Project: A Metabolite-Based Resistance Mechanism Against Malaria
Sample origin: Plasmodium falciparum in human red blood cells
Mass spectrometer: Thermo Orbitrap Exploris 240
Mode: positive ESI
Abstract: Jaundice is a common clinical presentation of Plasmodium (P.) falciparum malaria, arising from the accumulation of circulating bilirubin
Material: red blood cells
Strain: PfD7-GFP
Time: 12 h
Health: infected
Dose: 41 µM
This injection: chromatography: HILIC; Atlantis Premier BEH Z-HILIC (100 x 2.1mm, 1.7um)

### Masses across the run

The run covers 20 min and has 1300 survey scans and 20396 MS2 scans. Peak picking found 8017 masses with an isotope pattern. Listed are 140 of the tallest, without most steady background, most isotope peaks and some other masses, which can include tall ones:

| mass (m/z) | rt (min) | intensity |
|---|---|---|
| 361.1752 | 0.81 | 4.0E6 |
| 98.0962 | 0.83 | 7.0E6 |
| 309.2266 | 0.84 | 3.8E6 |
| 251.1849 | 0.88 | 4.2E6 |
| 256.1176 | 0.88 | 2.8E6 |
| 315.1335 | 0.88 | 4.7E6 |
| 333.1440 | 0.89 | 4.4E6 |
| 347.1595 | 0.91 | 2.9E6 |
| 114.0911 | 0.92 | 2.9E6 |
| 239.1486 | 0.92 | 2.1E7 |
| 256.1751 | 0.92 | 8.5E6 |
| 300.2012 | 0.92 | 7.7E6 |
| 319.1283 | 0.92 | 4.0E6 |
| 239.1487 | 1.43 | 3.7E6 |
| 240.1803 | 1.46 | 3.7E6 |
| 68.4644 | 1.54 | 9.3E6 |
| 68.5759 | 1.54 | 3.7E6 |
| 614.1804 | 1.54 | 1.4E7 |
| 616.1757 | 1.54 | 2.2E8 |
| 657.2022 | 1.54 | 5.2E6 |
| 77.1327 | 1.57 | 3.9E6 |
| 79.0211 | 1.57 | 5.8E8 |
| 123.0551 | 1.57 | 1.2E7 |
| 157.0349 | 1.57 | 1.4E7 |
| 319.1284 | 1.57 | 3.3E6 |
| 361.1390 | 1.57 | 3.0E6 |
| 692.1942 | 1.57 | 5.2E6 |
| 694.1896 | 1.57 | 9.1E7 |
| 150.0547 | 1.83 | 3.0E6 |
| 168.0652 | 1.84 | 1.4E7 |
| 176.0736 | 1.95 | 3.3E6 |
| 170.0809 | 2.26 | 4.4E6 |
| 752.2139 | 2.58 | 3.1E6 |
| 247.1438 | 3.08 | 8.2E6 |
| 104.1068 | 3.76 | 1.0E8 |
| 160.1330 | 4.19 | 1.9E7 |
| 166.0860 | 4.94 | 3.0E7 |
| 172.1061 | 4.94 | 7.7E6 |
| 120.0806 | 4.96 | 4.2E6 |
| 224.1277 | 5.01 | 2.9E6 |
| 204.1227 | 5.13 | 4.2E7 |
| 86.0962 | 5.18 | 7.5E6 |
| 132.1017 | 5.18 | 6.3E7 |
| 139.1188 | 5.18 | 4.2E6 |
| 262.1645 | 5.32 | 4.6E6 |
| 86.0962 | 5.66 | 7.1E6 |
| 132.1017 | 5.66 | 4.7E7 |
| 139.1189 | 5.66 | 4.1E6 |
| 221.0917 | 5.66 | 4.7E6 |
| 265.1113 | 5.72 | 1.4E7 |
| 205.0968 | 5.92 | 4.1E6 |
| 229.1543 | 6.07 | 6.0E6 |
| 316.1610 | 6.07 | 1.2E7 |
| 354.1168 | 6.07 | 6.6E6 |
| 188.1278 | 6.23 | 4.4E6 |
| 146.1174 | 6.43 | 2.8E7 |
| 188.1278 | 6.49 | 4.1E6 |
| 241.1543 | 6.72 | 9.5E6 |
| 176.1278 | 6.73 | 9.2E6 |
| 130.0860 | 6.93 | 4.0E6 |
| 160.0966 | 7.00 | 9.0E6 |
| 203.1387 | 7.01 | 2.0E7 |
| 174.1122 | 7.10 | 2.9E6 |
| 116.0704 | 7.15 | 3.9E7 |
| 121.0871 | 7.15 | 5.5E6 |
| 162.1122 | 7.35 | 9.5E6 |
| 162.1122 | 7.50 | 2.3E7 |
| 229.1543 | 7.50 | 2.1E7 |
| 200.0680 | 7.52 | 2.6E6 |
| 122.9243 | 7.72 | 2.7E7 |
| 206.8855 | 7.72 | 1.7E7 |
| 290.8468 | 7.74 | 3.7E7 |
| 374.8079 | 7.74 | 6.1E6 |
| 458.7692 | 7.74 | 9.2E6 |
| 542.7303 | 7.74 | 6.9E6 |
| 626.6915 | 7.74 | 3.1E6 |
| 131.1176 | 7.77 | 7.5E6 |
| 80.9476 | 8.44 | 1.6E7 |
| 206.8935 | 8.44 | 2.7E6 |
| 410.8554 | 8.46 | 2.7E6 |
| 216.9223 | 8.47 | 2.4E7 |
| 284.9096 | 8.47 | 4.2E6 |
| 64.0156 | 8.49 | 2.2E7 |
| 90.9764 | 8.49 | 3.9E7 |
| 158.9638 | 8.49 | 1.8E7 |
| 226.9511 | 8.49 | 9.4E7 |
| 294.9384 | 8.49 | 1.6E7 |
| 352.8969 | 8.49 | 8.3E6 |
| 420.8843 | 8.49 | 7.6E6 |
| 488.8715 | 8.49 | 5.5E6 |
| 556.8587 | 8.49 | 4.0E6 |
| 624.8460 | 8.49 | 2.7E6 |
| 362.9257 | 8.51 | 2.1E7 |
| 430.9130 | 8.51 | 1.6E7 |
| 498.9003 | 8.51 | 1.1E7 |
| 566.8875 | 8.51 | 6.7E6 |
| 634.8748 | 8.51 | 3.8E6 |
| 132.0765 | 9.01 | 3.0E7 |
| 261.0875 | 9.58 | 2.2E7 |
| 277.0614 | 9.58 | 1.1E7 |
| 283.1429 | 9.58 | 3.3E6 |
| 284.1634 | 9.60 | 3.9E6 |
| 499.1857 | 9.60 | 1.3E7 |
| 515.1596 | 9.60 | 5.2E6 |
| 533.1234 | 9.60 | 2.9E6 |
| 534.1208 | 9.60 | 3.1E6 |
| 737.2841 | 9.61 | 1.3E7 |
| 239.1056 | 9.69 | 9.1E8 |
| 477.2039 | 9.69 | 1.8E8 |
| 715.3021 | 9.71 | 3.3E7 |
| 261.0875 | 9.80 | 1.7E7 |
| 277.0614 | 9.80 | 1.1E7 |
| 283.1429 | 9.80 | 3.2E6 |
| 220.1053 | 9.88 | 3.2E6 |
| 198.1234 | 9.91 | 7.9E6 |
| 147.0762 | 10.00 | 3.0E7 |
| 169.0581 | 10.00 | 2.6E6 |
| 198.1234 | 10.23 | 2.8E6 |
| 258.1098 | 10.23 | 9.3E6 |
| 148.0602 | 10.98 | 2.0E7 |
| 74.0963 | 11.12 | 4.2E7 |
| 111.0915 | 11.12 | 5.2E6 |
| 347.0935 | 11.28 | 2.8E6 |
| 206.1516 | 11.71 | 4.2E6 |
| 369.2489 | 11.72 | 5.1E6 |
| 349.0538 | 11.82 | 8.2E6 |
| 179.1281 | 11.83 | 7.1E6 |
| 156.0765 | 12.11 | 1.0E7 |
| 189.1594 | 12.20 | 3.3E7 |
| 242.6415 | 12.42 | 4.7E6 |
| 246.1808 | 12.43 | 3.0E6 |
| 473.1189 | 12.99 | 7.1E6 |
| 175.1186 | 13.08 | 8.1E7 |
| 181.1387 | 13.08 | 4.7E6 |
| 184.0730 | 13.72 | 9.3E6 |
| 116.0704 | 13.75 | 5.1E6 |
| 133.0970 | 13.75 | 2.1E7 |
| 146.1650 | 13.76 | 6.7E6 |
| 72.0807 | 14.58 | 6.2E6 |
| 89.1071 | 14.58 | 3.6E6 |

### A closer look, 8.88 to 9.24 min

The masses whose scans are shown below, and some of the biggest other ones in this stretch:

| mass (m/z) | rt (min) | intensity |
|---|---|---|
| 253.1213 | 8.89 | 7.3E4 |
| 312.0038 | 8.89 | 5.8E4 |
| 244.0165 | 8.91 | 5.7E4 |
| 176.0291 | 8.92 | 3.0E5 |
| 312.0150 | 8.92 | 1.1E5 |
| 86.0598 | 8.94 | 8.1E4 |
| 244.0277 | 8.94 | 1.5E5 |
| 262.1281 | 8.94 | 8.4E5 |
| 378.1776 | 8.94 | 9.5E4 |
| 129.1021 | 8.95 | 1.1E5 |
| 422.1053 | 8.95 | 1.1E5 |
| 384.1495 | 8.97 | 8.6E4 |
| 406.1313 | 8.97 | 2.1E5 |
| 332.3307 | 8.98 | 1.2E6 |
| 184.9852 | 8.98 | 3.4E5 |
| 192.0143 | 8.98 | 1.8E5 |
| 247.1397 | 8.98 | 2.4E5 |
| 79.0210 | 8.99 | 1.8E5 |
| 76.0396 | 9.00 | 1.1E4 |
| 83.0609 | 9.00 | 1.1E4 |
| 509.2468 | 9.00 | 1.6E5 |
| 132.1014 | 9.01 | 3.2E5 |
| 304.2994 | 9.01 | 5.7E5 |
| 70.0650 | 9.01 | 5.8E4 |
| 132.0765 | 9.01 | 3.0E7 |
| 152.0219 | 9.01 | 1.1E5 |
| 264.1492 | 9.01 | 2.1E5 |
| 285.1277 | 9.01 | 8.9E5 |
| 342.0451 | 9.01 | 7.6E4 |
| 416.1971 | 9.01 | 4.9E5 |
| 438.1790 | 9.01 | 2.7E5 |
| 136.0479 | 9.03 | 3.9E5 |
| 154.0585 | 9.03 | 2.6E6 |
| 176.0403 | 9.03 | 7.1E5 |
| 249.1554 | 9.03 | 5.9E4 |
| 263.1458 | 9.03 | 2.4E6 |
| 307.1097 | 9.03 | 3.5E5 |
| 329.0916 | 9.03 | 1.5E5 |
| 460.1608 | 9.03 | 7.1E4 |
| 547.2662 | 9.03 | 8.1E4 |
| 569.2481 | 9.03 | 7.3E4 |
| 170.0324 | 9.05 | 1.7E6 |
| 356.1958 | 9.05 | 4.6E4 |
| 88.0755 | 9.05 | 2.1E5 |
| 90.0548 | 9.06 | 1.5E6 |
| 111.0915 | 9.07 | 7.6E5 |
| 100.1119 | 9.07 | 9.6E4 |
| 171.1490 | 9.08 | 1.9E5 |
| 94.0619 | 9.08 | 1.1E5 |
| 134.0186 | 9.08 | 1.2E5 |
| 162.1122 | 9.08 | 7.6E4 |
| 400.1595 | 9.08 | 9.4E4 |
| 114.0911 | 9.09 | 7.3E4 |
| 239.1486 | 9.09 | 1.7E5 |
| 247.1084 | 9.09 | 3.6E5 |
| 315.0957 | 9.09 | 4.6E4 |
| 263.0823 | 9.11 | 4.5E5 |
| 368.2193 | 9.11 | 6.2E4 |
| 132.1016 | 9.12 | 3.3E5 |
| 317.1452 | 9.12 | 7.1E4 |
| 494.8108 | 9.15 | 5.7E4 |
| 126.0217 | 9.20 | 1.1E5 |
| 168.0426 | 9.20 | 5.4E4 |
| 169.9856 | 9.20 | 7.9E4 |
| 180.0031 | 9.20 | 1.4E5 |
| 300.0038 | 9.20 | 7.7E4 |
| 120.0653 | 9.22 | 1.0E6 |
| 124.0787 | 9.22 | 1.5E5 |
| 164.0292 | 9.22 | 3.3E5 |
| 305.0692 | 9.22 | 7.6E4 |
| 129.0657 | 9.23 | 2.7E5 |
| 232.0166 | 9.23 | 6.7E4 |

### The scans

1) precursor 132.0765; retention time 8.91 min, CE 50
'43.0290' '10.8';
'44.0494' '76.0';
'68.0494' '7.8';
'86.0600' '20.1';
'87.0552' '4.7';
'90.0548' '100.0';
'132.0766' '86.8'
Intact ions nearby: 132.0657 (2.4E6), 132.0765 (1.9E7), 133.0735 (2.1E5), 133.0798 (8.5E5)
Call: C4H9N3O2, seen as [M+H]+. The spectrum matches Creatine, CN(CC(=O)O)C(=N)N (MSI level 2).
Fragment ions: 132.0766 C4H10N3O2+ (precursor) | 90.0548 C3H8NO2+ (loss of CH2N2) | 87.0552 C3H7N2O+ (loss of CH3NO) | 44.0494 C2H6N+ (loss of C2H4N2O2)

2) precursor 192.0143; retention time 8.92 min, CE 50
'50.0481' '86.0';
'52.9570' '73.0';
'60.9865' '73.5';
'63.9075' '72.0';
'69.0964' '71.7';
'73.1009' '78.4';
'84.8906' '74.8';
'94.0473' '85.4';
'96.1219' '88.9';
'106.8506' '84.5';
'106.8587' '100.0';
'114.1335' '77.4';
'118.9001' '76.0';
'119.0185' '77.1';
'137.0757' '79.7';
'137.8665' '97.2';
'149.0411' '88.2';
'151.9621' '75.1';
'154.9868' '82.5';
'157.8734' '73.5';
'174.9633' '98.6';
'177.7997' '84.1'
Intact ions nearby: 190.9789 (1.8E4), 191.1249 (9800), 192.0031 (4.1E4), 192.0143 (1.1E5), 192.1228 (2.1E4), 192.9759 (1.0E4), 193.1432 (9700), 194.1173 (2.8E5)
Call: Ion formula probably C4H8KN3NaO2+. Another ion of the same compound would help confirm this. Much of the strong signal is not assigned to this ion.

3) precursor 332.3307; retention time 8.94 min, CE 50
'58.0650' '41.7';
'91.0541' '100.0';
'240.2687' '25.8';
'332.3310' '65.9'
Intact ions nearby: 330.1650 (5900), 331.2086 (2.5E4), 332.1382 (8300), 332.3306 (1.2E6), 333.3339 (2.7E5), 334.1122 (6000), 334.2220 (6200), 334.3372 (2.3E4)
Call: Composition C23H42N+; not identified further.
Fragment ions: 332.3310 C23H42N+ (precursor) | 240.2687 C16H34N+ (loss of C7H8) | 91.0541 C7H7+ | 58.0650 C3H8N+

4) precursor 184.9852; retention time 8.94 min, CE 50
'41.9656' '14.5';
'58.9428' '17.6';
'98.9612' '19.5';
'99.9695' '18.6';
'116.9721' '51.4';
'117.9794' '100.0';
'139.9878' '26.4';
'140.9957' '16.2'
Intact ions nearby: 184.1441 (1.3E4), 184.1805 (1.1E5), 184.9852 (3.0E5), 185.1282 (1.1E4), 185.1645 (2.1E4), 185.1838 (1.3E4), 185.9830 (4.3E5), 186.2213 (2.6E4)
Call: Reads as inorganic or metal-containing ion.

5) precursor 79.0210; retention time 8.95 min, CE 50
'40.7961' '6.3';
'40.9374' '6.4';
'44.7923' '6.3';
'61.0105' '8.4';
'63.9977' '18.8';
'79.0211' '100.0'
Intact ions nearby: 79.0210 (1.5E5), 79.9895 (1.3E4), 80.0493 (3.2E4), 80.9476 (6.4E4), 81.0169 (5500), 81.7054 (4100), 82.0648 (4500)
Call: [M+H]+ of C2H6OS; a weak lead is Dimethyl sulfoxide, C[S+](C)[O-] or something close to it.
Fragment ions: 79.0211 C2H7OS+ (precursor) | 61.0105 C2H5S+ (loss of H2O)
Possible structures for C2H6OS [M+H]+ (probability): Dimethyl sulfoxide, C[S+](C)[O-], p=0.43 | 2-Mercaptoethanol, OCCS, p=0.10 | 1-sulfanylethanol, CC(O)S, p=0.07 | other, p=0.40

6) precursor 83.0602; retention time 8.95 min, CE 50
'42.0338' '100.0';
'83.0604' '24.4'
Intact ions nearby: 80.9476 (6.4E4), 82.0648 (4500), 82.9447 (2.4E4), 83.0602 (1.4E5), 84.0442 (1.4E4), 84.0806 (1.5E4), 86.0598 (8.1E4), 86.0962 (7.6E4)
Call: Composition C4H7N2+; not identified further. A better scan would help confirm this.
Fragment ions: 83.0604 C4H7N2+ (precursor) | 42.0338 C2H4N+ (loss of C2H3N)

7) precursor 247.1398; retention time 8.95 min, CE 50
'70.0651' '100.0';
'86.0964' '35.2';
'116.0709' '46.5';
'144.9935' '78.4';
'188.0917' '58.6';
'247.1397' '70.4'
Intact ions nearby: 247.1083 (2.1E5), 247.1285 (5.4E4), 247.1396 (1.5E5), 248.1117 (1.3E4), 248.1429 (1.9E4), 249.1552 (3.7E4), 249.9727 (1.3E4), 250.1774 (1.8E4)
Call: Ion formula probably C9H19N4O4+. A better scan would help confirm this. The spectrum may be mixed.
Fragment ions: 247.1397 C9H19N4O4+ (precursor) | 188.0917 C8H14NO4+ (loss of CH5N3) | 116.0709 C5H10NO2+ | 86.0964 C5H12N+ | 70.0651 C4H8N+

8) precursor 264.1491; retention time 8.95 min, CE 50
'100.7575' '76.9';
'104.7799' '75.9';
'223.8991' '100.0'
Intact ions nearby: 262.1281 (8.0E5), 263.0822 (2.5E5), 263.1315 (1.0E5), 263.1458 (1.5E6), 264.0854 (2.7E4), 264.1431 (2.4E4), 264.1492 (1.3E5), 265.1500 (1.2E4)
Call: Composition C8H19N6O4+; not identified further. The selected precursor is its M+1 isotope peak.

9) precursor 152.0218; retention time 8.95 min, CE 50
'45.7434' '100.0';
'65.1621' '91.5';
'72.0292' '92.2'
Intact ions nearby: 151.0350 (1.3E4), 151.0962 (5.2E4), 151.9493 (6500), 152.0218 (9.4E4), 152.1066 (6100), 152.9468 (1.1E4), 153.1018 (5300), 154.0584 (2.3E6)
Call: Composition C4H7KN3O+; not identified further. Another ion of the same compound would help confirm this. Much of the strong signal is not assigned to this ion.

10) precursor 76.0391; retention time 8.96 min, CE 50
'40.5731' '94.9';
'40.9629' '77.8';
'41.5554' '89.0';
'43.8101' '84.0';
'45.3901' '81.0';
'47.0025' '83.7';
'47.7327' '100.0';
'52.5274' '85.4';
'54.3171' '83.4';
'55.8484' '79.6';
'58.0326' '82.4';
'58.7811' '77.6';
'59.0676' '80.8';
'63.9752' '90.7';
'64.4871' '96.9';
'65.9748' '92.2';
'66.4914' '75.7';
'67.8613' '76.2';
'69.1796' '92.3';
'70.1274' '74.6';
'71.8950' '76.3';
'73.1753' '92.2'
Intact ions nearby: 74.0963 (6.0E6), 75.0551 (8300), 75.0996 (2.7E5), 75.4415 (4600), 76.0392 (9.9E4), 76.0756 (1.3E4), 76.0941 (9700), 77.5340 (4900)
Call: Ion formula probably C2H6NO2+. Much of the strong signal is not assigned to this ion.

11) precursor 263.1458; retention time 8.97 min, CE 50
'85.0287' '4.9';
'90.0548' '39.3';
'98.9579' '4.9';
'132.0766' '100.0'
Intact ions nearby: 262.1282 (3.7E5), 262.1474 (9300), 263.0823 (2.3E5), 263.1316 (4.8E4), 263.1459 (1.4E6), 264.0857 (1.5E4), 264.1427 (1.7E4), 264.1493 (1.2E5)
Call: Appears at about the same time as scan 1, and together they fit one molecule, C4H9N3O2, as [M+H]+ there and [2M+H]+ here. That would make the ion C8H19N6O4+.
Fragment ions: 132.0766 C4H10N3O2+ | 90.0548 C3H8NO2+ | 85.0287 C4H5O2+

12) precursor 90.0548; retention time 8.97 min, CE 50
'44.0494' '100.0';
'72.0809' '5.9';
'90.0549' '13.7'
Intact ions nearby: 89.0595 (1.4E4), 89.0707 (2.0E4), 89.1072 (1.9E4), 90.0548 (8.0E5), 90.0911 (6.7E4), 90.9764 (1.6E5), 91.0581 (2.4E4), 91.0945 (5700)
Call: Elutes with scan 1, whose fragments include this mass, so it may be a piece broken off in the ion source. Going by this scan only: Composition C3H8NO2+; not identified further. Possibly formed in the source.
Fragment ions: 90.0549 C3H8NO2+ (precursor) | 44.0494 C2H6N+ (loss of CH2O2)

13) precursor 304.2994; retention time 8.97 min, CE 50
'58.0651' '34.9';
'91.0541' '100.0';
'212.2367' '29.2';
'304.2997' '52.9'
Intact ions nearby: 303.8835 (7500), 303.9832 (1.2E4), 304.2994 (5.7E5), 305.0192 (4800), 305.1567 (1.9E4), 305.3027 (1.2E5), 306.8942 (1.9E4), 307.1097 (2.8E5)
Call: Composition C21H38N+; not identified further. Class: Benzene and substituted derivatives.
Fragment ions: 304.2997 C21H38N+ (precursor) | 212.2367 C14H30N+ (loss of C7H8) | 91.0541 C7H7+ | 58.0651 C3H8N+

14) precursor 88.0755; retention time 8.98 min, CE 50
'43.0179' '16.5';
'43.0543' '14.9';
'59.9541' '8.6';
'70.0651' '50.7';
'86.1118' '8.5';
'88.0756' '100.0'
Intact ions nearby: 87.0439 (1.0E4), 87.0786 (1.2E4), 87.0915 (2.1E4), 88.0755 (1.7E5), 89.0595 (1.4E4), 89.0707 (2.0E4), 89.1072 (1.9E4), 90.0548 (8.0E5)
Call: C4H10NO+; most likely C4H9NO as [M+H]+. No structure assigned.
Fragment ions: 88.0756 C4H10NO+ (precursor) | 70.0651 C4H8N+ (loss of H2O) | 43.0543 C3H7+ (loss of CH3NO) | 43.0179 C2H3O+ (loss of C2H7N)
Possible structures for C4H9NO [M+H]+ (probability): 3-aminobutan-2-one, CC(=O)C(C)N, p=0.18 | other, p=0.82

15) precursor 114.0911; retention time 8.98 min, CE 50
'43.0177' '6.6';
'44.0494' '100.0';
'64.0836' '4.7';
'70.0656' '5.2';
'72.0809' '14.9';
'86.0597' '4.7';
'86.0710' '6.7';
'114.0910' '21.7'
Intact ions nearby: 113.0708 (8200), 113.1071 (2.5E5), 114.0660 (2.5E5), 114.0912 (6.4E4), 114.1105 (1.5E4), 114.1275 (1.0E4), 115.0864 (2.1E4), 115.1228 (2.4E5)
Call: Composition C6H12NO+; not identified further.
Fragment ions: 114.0910 C6H12NO+ (precursor) | 86.0597 C4H8NO+ (loss of C2H4) | 72.0809 C4H10N+ (loss of C2H2O) | 70.0656 C4H8N+ (loss of C2H4O) | 44.0494 C2H6N+ (loss of C4H6O) | 43.0177 C2H3O+ (loss of C4H9N)

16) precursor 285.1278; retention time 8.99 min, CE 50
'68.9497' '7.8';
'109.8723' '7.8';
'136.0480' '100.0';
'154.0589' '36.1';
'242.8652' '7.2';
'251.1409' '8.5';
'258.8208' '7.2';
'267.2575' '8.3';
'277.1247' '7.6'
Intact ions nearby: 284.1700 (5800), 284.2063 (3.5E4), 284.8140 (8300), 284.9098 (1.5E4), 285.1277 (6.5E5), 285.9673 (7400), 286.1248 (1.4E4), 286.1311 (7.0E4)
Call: Appears at about the same time as scan 1, and together they fit one molecule, C4H9N3O2, as [M+H]+ there and [2M+Na]+ here. [2M+Na]+ of C4H9N3O2; best candidate, uncertain: Creatine, CN(CC(=O)O)C(=N)N. Class: Carboxylic acids and derivatives. Another ion of the same compound would help confirm this.
Fragment ions: 154.0589 C4H9N3NaO2+ | 136.0480 C4H7N3NaO+

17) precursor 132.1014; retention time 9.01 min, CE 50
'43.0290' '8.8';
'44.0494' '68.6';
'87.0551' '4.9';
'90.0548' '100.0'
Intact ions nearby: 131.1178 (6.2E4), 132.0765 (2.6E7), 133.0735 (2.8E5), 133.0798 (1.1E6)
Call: C6H14NO2+; most likely C6H13NO2 as [M+H]+. No structure assigned. Class: Carboxylic acids and derivatives.
Fragment ions: 90.0548 C3H8NO2+ (loss of C3H6) | 44.0494 C2H6N+ (loss of C4H8O2)
Possible structures for C6H13NO2 [M+H]+ (probability): 2-(propan-2-ylamino)propanoic acid, CC(C)NC(C)C(=O)O, p=0.18 | Leucine, CC(C)CC(N)C(=O)O, p=0.04 | other, p=0.78

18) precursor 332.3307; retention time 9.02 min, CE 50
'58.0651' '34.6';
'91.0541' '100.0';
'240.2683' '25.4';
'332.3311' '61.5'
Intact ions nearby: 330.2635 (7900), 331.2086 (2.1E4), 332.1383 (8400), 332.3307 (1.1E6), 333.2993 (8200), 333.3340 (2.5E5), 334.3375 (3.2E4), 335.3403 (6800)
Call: [M]+ of C23H42N: Benzyl-dimethyl-tetradecylammonium, CCCCCCCCCCCCCC[N+](C)(C)Cc1ccccc1, or an isomer much like it.
Fragment ions: 332.3311 C23H42N+ (precursor) | 240.2683 C16H34N+ (loss of C7H8) | 91.0541 C7H7+ | 58.0651 C3H8N+

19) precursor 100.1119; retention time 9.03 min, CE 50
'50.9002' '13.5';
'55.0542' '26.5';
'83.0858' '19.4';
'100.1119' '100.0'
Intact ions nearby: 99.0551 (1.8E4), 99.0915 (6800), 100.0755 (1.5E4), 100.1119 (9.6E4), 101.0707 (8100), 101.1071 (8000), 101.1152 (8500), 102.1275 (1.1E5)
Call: Composition C6H14N+; not identified further.
Fragment ions: 100.1119 C6H14N+ (precursor) | 83.0858 C6H11+ (loss of NH3) | 55.0542 C4H7+ (loss of C2H7N)

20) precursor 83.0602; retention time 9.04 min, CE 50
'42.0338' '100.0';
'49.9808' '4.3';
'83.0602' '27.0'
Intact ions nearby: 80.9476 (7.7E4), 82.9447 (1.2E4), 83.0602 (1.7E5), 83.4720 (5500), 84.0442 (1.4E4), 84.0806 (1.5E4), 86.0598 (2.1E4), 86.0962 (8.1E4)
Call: Composition C4H7N2+; not identified further.
Fragment ions: 83.0602 C4H7N2+ (precursor) | 42.0338 C2H4N+ (loss of C2H3N)

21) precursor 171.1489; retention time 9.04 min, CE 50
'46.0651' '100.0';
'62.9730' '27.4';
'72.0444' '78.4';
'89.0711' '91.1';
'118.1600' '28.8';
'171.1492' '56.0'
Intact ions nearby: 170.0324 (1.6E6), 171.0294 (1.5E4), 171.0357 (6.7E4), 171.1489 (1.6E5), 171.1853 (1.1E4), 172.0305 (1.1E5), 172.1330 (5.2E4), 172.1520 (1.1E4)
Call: C9H19N2O+; most likely C9H18N2O as [M+H]+. No structure assigned. Class: Organic carbonic acids and derivatives.
Fragment ions: 171.1492 C9H19N2O+ (precursor) | 89.0711 C3H9N2O+ (loss of C6H10) | 72.0444 C3H6NO+ (loss of C6H13N) | 46.0651 C2H8N+
Possible structures for C9H18N2O [M+H]+ (probability): 1-Cyclohexyl-3-ethylurea, CCNC(=O)NC1CCCCC1, p=0.15 | 3-Cyclohexyl-1,1-dimethylurea, CN(C)C(=O)NC1CCCCC1, p=0.05 | other, p=0.80

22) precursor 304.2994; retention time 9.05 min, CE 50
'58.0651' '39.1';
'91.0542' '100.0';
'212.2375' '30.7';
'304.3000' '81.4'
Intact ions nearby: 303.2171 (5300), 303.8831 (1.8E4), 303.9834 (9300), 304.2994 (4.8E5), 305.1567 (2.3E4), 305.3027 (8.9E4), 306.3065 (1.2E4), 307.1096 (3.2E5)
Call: [M]+ of C21H38N: Benzododecinium, CCCCCCCCCCCC[N+](C)(C)Cc1ccccc1, or an isomer much like it. Class: Benzene and substituted derivatives.
Fragment ions: 304.3000 C21H38N+ (precursor) | 212.2375 C14H30N+ (loss of C7H8) | 91.0542 C7H7+ | 58.0651 C3H8N+

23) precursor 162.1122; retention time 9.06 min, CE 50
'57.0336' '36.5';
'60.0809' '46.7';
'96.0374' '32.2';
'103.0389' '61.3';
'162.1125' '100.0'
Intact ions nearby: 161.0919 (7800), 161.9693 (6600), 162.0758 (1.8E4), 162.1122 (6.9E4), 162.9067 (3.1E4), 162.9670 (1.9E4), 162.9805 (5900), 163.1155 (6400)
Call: Composition C7H16NO3+; not identified further.
Fragment ions: 162.1125 C7H16NO3+ (precursor) | 103.0389 C4H7O3+ (loss of C3H9N) | 60.0809 C3H10N+ | 57.0336 C3H5O+

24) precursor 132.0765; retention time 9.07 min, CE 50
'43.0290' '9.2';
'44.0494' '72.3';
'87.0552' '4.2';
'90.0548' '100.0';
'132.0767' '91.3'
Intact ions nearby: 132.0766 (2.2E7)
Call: Level 2: Creatine | C4H9N3O2 | [M+H]+ | CN(CC(=O)O)C(=N)N.
Fragment ions: 132.0767 C4H10N3O2+ (precursor) | 90.0548 C3H8NO2+ (loss of CH2N2) | 87.0552 C3H7N2O+ (loss of CH3NO) | 44.0494 C2H6N+ (loss of C2H4N2O2)

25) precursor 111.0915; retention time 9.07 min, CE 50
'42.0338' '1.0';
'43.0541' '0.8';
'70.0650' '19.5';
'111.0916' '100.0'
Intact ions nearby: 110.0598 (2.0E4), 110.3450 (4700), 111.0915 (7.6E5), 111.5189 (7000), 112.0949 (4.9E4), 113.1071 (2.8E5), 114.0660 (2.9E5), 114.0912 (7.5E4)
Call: Composition C6H11N2+; not identified further.
Fragment ions: 111.0916 C6H11N2+ (precursor) | 70.0650 C4H8N+ (loss of C2H3N) | 43.0541 C3H7+ (loss of C3H4N2) | 42.0338 C2H4N+ (loss of C4H7N)

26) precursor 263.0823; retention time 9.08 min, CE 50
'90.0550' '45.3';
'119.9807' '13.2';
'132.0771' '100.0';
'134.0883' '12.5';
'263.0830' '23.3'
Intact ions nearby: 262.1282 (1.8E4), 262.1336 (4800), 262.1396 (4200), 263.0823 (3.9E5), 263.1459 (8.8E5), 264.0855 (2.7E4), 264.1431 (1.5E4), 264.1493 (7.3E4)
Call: Composition C8H20KN2O3S+; not identified further. Class: Organic sulfonic acids and derivatives. Another ion of the same compound would help confirm this.
Fragment ions: 263.0830 C8H20KN2O3S+ (precursor) | 90.0550 C3H8NO2+

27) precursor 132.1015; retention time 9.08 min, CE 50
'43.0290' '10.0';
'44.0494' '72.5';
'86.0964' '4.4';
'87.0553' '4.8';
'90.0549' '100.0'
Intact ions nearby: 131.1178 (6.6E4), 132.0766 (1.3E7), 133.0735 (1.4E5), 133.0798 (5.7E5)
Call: C6H14NO2+; most likely C6H13NO2 as [M+H]+. No structure assigned.
Fragment ions: 90.0549 C3H8NO2+ (loss of C3H6) | 86.0964 C5H12N+ (loss of CH2O2) | 44.0494 C2H6N+ (loss of C4H8O2)
Possible structures for C6H13NO2 [M+H]+ (probability): 2-(propan-2-ylamino)propanoic acid, CC(C)NC(C)C(=O)O, p=0.18 | Leucine, CC(C)CC(N)C(=O)O, p=0.04 | other, p=0.78

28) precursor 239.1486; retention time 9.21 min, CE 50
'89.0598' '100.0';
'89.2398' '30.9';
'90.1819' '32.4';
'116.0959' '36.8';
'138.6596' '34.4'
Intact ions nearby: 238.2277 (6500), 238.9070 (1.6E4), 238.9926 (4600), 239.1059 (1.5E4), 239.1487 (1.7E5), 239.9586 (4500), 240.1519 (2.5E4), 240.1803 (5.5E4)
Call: Composition C10H23O6+; not identified further. A better scan would help confirm this. Much of the strong signal is not assigned to this ion.

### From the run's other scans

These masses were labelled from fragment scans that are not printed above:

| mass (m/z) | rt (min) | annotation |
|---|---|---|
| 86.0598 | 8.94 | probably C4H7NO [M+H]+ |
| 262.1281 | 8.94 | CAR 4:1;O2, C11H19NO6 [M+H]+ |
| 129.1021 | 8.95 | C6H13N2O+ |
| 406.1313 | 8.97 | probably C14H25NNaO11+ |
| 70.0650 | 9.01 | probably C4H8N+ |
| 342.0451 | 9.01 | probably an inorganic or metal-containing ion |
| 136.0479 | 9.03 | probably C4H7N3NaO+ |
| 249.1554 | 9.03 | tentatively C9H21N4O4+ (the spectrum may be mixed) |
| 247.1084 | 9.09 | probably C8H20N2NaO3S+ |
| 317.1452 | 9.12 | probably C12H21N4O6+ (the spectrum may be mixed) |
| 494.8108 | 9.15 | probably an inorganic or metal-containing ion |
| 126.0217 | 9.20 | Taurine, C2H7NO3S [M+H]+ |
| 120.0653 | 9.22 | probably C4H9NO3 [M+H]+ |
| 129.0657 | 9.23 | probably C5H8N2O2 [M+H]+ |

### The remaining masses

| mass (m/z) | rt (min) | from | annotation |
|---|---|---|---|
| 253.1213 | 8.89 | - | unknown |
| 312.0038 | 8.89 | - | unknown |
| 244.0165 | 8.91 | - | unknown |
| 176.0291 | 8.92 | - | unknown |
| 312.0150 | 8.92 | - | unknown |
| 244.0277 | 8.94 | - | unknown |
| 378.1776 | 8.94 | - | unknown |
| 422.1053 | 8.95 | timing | probably [M+K]+ of the molecule that gives 406.1313 (C14H25NO11) |
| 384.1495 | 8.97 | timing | probably [M+H]+ of the molecule that gives 406.1313 (C14H25NO11) |
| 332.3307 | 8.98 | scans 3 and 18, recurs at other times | Benzyl-dimethyl-tetradecylammonium or an isomer, C23H42N [M]+, usually a lab contaminant (perhaps background, or a peak's tail) |
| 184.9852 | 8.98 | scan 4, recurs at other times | probably an inorganic or metal-containing ion (perhaps background, or a peak's tail) |
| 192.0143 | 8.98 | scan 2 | tentatively C4H8KN3NaO2+ (the spectrum may be mixed) |
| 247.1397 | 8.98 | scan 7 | tentatively C9H19N4O4+ (the spectrum may be mixed) |
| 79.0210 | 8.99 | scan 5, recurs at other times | tentatively Dimethyl sulfoxide or an isomer, C2H6OS [M+H]+, usually a lab contaminant (perhaps background, or a peak's tail) |
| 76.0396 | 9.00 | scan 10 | tentatively C2H6NO2+ (the spectrum may be mixed) |
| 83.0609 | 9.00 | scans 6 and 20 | probably C4H7N2+ |
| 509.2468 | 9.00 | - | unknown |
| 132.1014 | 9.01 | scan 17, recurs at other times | probably C6H13NO2 [M+H]+ (perhaps background, or a peak's tail) |
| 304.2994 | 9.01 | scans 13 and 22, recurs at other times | Benzododecinium or an isomer, C21H38N [M]+, usually a lab contaminant (perhaps background, or a peak's tail) |
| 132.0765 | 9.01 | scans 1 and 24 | putatively Creatine, C4H9N3O2 [M+H]+ |
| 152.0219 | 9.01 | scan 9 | probably C4H7KN3O+ (the spectrum may be mixed) |
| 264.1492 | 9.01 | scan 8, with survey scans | probably an isotope peak of 263.1458 |
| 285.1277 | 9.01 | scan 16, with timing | probably [2M+Na]+ of the molecule that gives 132.0765 (putatively Creatine) |
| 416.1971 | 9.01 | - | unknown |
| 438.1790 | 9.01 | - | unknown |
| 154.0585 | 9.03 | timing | probably [M+Na]+ of the molecule that gives 132.0765 (putatively Creatine) |
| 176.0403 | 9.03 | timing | probably [M+2Na-H]+ of the molecule that gives 132.0765 (putatively Creatine) |
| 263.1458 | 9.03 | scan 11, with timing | probably [2M+H]+ of the molecule that gives 132.0765 (putatively Creatine) |
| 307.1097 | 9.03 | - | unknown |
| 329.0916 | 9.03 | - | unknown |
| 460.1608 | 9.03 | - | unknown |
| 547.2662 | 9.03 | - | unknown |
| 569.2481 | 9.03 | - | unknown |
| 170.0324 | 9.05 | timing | probably [M+K]+ of the molecule that gives 132.0765 (putatively Creatine) |
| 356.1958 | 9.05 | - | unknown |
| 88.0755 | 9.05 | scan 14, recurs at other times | probably C4H9NO [M+H]+ (perhaps background, or a peak's tail) |
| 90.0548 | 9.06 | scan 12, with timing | C3H8NO2+, probably an in-source fragment of the molecule that gives 132.0765 (putatively Creatine) |
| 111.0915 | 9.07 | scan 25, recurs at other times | C6H11N2+ (perhaps background, or a peak's tail) |
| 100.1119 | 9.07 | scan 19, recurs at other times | C6H14N+ (perhaps background, or a peak's tail) |
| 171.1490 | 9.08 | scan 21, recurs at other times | probably C9H18N2O [M+H]+ (perhaps background, or a peak's tail) |
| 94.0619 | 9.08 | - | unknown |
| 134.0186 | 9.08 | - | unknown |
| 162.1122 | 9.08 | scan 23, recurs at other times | C7H16NO3+ (perhaps background, or a peak's tail) |
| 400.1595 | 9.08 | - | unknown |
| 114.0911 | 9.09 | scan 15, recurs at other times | C6H12NO+ (perhaps background, or a peak's tail) |
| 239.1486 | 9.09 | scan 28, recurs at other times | probably C10H23O6+ (the spectrum may be mixed) (perhaps background, or a peak's tail) |
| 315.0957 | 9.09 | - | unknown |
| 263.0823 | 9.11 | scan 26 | probably C8H20KN2O3S+ |
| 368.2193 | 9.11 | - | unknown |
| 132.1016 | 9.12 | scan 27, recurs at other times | probably C6H13NO2 [M+H]+ (perhaps background, or a peak's tail) |
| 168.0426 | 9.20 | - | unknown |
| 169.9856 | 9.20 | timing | probably [M+2Na-H]+ of the molecule that gives 126.0217 (Taurine) |
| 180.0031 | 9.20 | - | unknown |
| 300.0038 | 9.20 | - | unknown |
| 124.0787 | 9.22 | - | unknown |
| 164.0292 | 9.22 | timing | probably [M+2Na-H]+ of the molecule that gives 120.0653 (C4H9NO3) |
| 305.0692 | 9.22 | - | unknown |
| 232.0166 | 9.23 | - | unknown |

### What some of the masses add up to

- At 8.97 min, 3 masses probably come from one molecule, C14H25NO11: 406.1313 [M+Na]+, 384.1495 [M+H]+ and 422.1053 [M+K]+.
- At 9.01 min, 7 masses probably come from one molecule, putatively Creatine (C4H9N3O2): 132.0765 [M+H]+, 154.0585 [M+Na]+, 170.0324 [M+K]+, 176.0403 [M+2Na-H]+, 263.1458 [2M+H]+, 285.1277 [2M+Na]+ and 90.0548 fragment.
- At 9.20 min, 2 masses probably come from one molecule, Taurine (C2H7NO3S): 126.0217 [M+H]+ and 169.9856 [M+2Na-H]+.
- At 9.22 min, 2 masses probably come from one molecule, C4H9NO3: 120.0653 [M+H]+ and 164.0292 [M+2Na-H]+.